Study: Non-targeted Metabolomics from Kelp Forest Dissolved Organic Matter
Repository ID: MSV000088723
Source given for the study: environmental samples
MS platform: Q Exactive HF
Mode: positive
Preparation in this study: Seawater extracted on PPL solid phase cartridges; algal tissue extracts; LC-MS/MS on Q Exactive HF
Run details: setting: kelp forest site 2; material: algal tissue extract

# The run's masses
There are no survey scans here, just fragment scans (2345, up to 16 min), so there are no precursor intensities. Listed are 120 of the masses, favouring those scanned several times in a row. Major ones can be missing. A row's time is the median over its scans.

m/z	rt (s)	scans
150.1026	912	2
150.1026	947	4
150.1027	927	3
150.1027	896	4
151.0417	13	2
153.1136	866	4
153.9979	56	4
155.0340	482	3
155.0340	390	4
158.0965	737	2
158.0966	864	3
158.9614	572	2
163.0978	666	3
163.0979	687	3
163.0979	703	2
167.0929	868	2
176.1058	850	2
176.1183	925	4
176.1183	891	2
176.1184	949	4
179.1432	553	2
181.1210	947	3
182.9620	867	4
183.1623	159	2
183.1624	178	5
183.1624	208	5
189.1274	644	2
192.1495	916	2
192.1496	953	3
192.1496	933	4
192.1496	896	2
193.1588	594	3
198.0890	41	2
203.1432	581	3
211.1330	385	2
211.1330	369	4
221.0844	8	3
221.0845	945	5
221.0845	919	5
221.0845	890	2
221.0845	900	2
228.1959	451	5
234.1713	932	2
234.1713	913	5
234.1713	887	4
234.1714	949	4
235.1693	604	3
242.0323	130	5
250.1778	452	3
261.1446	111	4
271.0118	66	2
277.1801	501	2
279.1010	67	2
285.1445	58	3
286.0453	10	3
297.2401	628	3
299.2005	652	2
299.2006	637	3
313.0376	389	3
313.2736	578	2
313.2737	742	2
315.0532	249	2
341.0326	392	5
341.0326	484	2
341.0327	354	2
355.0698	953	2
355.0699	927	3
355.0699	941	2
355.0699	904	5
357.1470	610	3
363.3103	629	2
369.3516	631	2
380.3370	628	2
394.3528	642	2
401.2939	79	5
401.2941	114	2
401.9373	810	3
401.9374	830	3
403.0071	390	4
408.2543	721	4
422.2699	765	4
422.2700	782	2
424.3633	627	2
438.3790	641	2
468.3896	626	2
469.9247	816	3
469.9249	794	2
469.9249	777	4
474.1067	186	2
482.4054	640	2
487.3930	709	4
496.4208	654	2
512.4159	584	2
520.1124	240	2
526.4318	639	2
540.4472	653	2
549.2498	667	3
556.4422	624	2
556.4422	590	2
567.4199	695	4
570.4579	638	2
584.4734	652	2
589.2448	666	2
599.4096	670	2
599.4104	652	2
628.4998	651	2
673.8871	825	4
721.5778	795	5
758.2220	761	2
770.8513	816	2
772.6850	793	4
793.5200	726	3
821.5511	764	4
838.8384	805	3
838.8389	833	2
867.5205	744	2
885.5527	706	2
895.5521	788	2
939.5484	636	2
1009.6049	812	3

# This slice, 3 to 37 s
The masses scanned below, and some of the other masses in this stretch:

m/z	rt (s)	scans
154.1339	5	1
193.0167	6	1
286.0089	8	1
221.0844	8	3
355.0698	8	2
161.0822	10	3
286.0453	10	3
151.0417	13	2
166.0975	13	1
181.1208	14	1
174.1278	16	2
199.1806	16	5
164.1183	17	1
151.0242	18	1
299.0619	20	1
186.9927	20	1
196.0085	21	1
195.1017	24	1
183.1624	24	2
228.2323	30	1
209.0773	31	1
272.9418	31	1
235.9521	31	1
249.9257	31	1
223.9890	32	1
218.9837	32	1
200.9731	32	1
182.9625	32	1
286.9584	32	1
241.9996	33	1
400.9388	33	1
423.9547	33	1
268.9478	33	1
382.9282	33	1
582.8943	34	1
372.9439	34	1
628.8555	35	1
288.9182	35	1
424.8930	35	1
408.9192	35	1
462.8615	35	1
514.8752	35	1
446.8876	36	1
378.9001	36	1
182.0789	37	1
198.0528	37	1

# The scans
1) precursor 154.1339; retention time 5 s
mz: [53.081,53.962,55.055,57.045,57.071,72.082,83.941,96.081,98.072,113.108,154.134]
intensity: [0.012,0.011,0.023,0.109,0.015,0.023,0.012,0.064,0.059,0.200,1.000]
The ion is C8H16N3+.
Assigned peaks: 154.134: precursor; 113.108: C6H13N2+ (C2H3N lost); 98.072: C4H8N3+ (C4H8 lost); 96.081: C6H10N+ (C2H6N2 lost); 72.082: C4H10N+ (C4H6N2 lost); 57.071: C4H9+ (C4H7N3 lost); 57.045: C2H5N2+ (C6H11N lost); 55.055: C4H7+ (C4H9N3 lost)

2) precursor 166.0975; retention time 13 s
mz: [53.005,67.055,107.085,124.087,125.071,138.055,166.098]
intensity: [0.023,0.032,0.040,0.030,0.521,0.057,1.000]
The ion is C8H12N3O+.
Assigned peaks: 166.098: precursor; 125.071: C6H9N2O+ (C2H3N lost); 124.087: C6H10N3+ (C2H2O lost); 67.055: C5H7+ (C3H5N3O lost)

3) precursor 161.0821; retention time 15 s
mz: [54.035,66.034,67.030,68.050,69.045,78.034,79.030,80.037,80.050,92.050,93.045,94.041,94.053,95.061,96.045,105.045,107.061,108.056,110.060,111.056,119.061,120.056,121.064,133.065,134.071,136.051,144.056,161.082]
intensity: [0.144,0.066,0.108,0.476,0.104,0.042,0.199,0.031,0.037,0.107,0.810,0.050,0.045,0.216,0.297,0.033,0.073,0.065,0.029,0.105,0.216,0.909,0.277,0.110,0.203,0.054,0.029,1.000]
The ion is C8H9N4+.
Assigned peaks: 161.082: precursor; 134.071: C7H8N3+ (HCN lost); 133.065: C7H7N3+•; 121.064: C6H7N3+•; 120.056: C6H6N3+ (C2H3N lost); 119.061: C7H7N2+ (CH2N2 lost); 108.056: C5H6N3+ (C3H3N lost); 107.061: C6H7N2+ (C2H2N2 lost); 95.061: C5H7N2+ (C3H2N2 lost); 94.041: C4H4N3+ (C4H5N lost); 93.045: C5H5N2+ (C3H4N2 lost); 92.050: C6H6N+ (C2H3N3 lost); 80.050: C5H6N+ (C3H3N3 lost); 79.030: C4H3N2+ (C4H6N2 lost); 78.034: C5H4N+ (C3H5N3 lost); 69.045: C3H5N2+ (C5H4N2 lost); 68.050: C4H6N+ (C4H3N3 lost); 67.030: C3H3N2+ (C5H6N2 lost); 66.034: C4H4N+ (C4H5N3 lost); 54.035: C3H4N+ (C5H5N3 lost)

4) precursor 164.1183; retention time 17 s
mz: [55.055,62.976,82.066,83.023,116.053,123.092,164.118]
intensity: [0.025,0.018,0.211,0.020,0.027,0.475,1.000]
The ion is C9H14N3+.
Assigned peaks: 164.118: precursor; 123.092: C7H11N2+ (C2H3N lost); 82.066: C5H8N+ (C4H6N2 lost); 55.055: C4H7+ (C5H7N3 lost)

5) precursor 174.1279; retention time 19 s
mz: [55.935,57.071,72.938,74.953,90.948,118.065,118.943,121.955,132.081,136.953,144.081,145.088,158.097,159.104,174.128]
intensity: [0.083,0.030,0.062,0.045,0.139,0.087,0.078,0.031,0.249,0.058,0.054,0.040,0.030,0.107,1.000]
C12H16N+; most likely C12H15N as [M+H]+. No structure assigned.
Chance of each structure for C12H15N [M+H]+: 2,2,4-Trimethyl-1,2-dihydroquinoline, CC1=CC(C)(C)Nc2ccccc21: 0.15; not listed: 0.85
Assigned peaks: 174.128: precursor; 159.104: C11H13N+•; 158.097: C11H12N+ (CH4 lost); 145.088: C10H11N+•; 144.081: C10H10N+ (C2H6 lost); 132.081: C9H10N+ (C3H6 lost); 118.065: C8H8N+ (C4H8 lost); 57.071: C4H9+ (C8H7N lost)

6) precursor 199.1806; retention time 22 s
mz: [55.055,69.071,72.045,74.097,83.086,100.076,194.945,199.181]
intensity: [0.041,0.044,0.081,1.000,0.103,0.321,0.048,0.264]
C11H23N2O+; most likely C11H22N2O as [M+H]+. No structure assigned. Likely class: Organic carbonic acids and derivatives.
Chance of each structure for C11H22N2O [M+H]+: 3-cyclohexyl-1,1-diethylurea, CCN(CC)C(=O)NC1CCCCC1: 0.20; not listed: 0.80
Assigned peaks: 199.181: precursor; 100.076: C5H10NO+ (C6H13N lost); 83.086: C6H11+ (C5H12N2O lost); 74.097: C4H12N+ (C7H11NO lost); 72.045: C3H6NO+ (C8H17N lost); 69.071: C5H9+ (C6H14N2O lost); 55.055: C4H7+ (C7H16N2O lost)

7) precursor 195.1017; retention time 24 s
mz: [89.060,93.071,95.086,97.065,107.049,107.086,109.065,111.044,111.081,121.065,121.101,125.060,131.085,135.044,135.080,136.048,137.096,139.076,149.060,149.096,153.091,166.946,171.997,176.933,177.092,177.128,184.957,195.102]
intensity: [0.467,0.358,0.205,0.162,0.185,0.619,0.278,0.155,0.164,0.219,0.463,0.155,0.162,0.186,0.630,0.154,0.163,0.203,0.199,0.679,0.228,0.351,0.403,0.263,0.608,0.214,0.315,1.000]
C11H15O3+; most likely C11H14O3 as [M+H]+. No structure assigned.
Assigned peaks: 195.102: precursor; 177.092: C11H13O2+ (H2O lost); 153.091: C9H13O2+ (C2H2O lost); 149.096: C10H13O+ (CH2O2 lost); 149.060: C9H9O2+ (C2H6O lost); 139.076: C8H11O2+ (C3H4O lost); 137.096: C9H13O+ (C2H2O2 lost); 135.080: C9H11O+ (C2H4O2 lost); 135.044: C8H7O2+ (C3H8O lost); 131.085: C10H11+ (CH2O2 + H2O lost); 125.060: C7H9O2+ (C4H6O lost); 121.101: C9H13+ (C2H2O3 lost); 121.065: C8H9O+ (C3H6O2 lost); 111.081: C7H11O+ (C4H4O2 lost); 111.044: C6H7O2+ (C5H8O lost); 109.065: C7H9O+ (C4H6O2 lost); 107.086: C8H11+ (C3H4O3 lost); 107.049: C7H7O+ (C4H8O2 lost); 97.065: C6H9O+ (C5H6O2 lost); 95.086: C7H11+ (C4H4O3 lost); 93.071: C7H9+ (C4H6O3 lost)

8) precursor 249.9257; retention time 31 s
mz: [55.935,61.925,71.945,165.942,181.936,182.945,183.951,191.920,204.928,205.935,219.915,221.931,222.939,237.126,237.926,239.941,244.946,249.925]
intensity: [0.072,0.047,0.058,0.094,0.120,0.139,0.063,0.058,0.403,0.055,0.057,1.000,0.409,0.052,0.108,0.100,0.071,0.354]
Reads as inorganic or metal-containing ion.

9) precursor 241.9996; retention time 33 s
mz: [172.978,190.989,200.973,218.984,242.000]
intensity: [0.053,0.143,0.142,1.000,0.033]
Reads as inorganic or metal-containing ion.

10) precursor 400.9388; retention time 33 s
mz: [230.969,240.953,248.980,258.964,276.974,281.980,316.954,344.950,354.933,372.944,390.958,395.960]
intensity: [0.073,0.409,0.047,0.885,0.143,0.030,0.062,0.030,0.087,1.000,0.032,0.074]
Reads as inorganic or metal-containing ion.

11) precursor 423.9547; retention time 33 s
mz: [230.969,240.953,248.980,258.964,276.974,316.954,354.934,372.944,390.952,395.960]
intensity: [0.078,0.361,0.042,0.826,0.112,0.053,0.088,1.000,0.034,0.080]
Reads as inorganic or metal-containing ion.

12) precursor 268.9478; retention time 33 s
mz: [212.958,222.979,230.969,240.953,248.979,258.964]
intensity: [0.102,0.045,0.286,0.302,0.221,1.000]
Reads as inorganic or metal-containing ion.

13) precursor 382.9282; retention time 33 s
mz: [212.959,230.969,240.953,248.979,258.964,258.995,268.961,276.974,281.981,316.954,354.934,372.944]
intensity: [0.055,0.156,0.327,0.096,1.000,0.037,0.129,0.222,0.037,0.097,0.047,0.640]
Reads as inorganic or metal-containing ion.

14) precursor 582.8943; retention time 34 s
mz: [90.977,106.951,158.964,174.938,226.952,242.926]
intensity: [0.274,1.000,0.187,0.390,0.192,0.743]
Reads as inorganic or metal-containing ion.

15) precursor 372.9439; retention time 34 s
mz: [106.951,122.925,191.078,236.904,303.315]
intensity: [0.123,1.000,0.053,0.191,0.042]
Reads as inorganic or metal-containing ion.

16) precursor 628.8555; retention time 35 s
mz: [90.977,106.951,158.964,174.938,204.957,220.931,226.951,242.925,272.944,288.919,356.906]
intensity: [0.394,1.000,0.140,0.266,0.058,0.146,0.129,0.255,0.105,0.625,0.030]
Reads as inorganic or metal-containing ion.

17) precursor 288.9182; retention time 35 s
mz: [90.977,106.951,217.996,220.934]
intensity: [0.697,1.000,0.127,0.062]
Reads as inorganic or metal-containing ion.

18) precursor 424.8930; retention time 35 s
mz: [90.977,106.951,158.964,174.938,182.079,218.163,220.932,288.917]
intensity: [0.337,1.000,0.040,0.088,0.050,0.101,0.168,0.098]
Reads as inorganic or metal-containing ion.

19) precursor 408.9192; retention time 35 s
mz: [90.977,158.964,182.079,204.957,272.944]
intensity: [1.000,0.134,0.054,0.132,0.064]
Reads as inorganic or metal-containing ion.

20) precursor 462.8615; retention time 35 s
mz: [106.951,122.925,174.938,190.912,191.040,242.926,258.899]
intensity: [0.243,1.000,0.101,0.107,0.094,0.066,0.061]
Reads as inorganic or metal-containing ion.

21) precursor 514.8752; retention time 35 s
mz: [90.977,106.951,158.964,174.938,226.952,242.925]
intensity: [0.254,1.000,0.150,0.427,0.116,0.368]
Reads as inorganic or metal-containing ion.

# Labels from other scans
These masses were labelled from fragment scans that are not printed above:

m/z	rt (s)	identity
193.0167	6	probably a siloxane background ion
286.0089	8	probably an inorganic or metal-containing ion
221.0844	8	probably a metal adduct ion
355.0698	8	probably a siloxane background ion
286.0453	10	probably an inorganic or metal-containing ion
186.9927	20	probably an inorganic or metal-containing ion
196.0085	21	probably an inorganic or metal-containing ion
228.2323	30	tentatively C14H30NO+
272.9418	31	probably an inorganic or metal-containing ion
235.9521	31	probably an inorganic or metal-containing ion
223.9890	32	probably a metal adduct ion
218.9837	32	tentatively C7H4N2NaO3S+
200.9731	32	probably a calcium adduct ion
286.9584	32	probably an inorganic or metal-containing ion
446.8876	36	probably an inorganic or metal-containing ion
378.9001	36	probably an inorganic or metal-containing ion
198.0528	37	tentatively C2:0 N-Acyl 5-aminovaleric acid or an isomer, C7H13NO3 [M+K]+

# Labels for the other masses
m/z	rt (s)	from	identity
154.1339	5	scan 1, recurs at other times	C8H16N3+ (perhaps background, or a peak's tail)
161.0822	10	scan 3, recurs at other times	C8H9N4+ (perhaps background, or a peak's tail)
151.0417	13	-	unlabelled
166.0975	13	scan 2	C8H12N3O+
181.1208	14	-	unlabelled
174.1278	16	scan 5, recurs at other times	probably C12H15N [M+H]+ (perhaps background, or a peak's tail)
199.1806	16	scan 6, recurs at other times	probably C11H22N2O [M+H]+ (perhaps background, or a peak's tail)
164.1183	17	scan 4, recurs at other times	C9H14N3+ (perhaps background, or a peak's tail)
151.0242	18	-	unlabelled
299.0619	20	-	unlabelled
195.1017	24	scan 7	probably C11H14O3 [M+H]+
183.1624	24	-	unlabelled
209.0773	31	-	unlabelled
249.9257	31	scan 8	probably an inorganic or metal-containing ion
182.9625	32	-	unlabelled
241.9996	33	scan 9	probably an inorganic or metal-containing ion
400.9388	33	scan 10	probably an inorganic or metal-containing ion
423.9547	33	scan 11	probably an inorganic or metal-containing ion
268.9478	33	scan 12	probably an inorganic or metal-containing ion
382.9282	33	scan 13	probably an inorganic or metal-containing ion
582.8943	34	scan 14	probably an inorganic or metal-containing ion
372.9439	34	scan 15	probably an inorganic or metal-containing ion
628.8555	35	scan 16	probably an inorganic or metal-containing ion
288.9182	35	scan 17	probably an inorganic or metal-containing ion
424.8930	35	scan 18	probably an inorganic or metal-containing ion
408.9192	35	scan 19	probably an inorganic or metal-containing ion
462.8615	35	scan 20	probably an inorganic or metal-containing ion
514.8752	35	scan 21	probably an inorganic or metal-containing ion
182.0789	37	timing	probably [M+Na]+ of the molecule that gives 198.0528 (tentatively C2:0 N-Acyl 5-aminovaleric acid or an isomer)

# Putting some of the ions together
- At 37 s, 2 masses probably come from one molecule, tentatively C2:0 N-Acyl 5-aminovaleric acid or an isomer (C7H13NO3): 198.0528 [M+K]+ and 182.0789 [M+Na]+.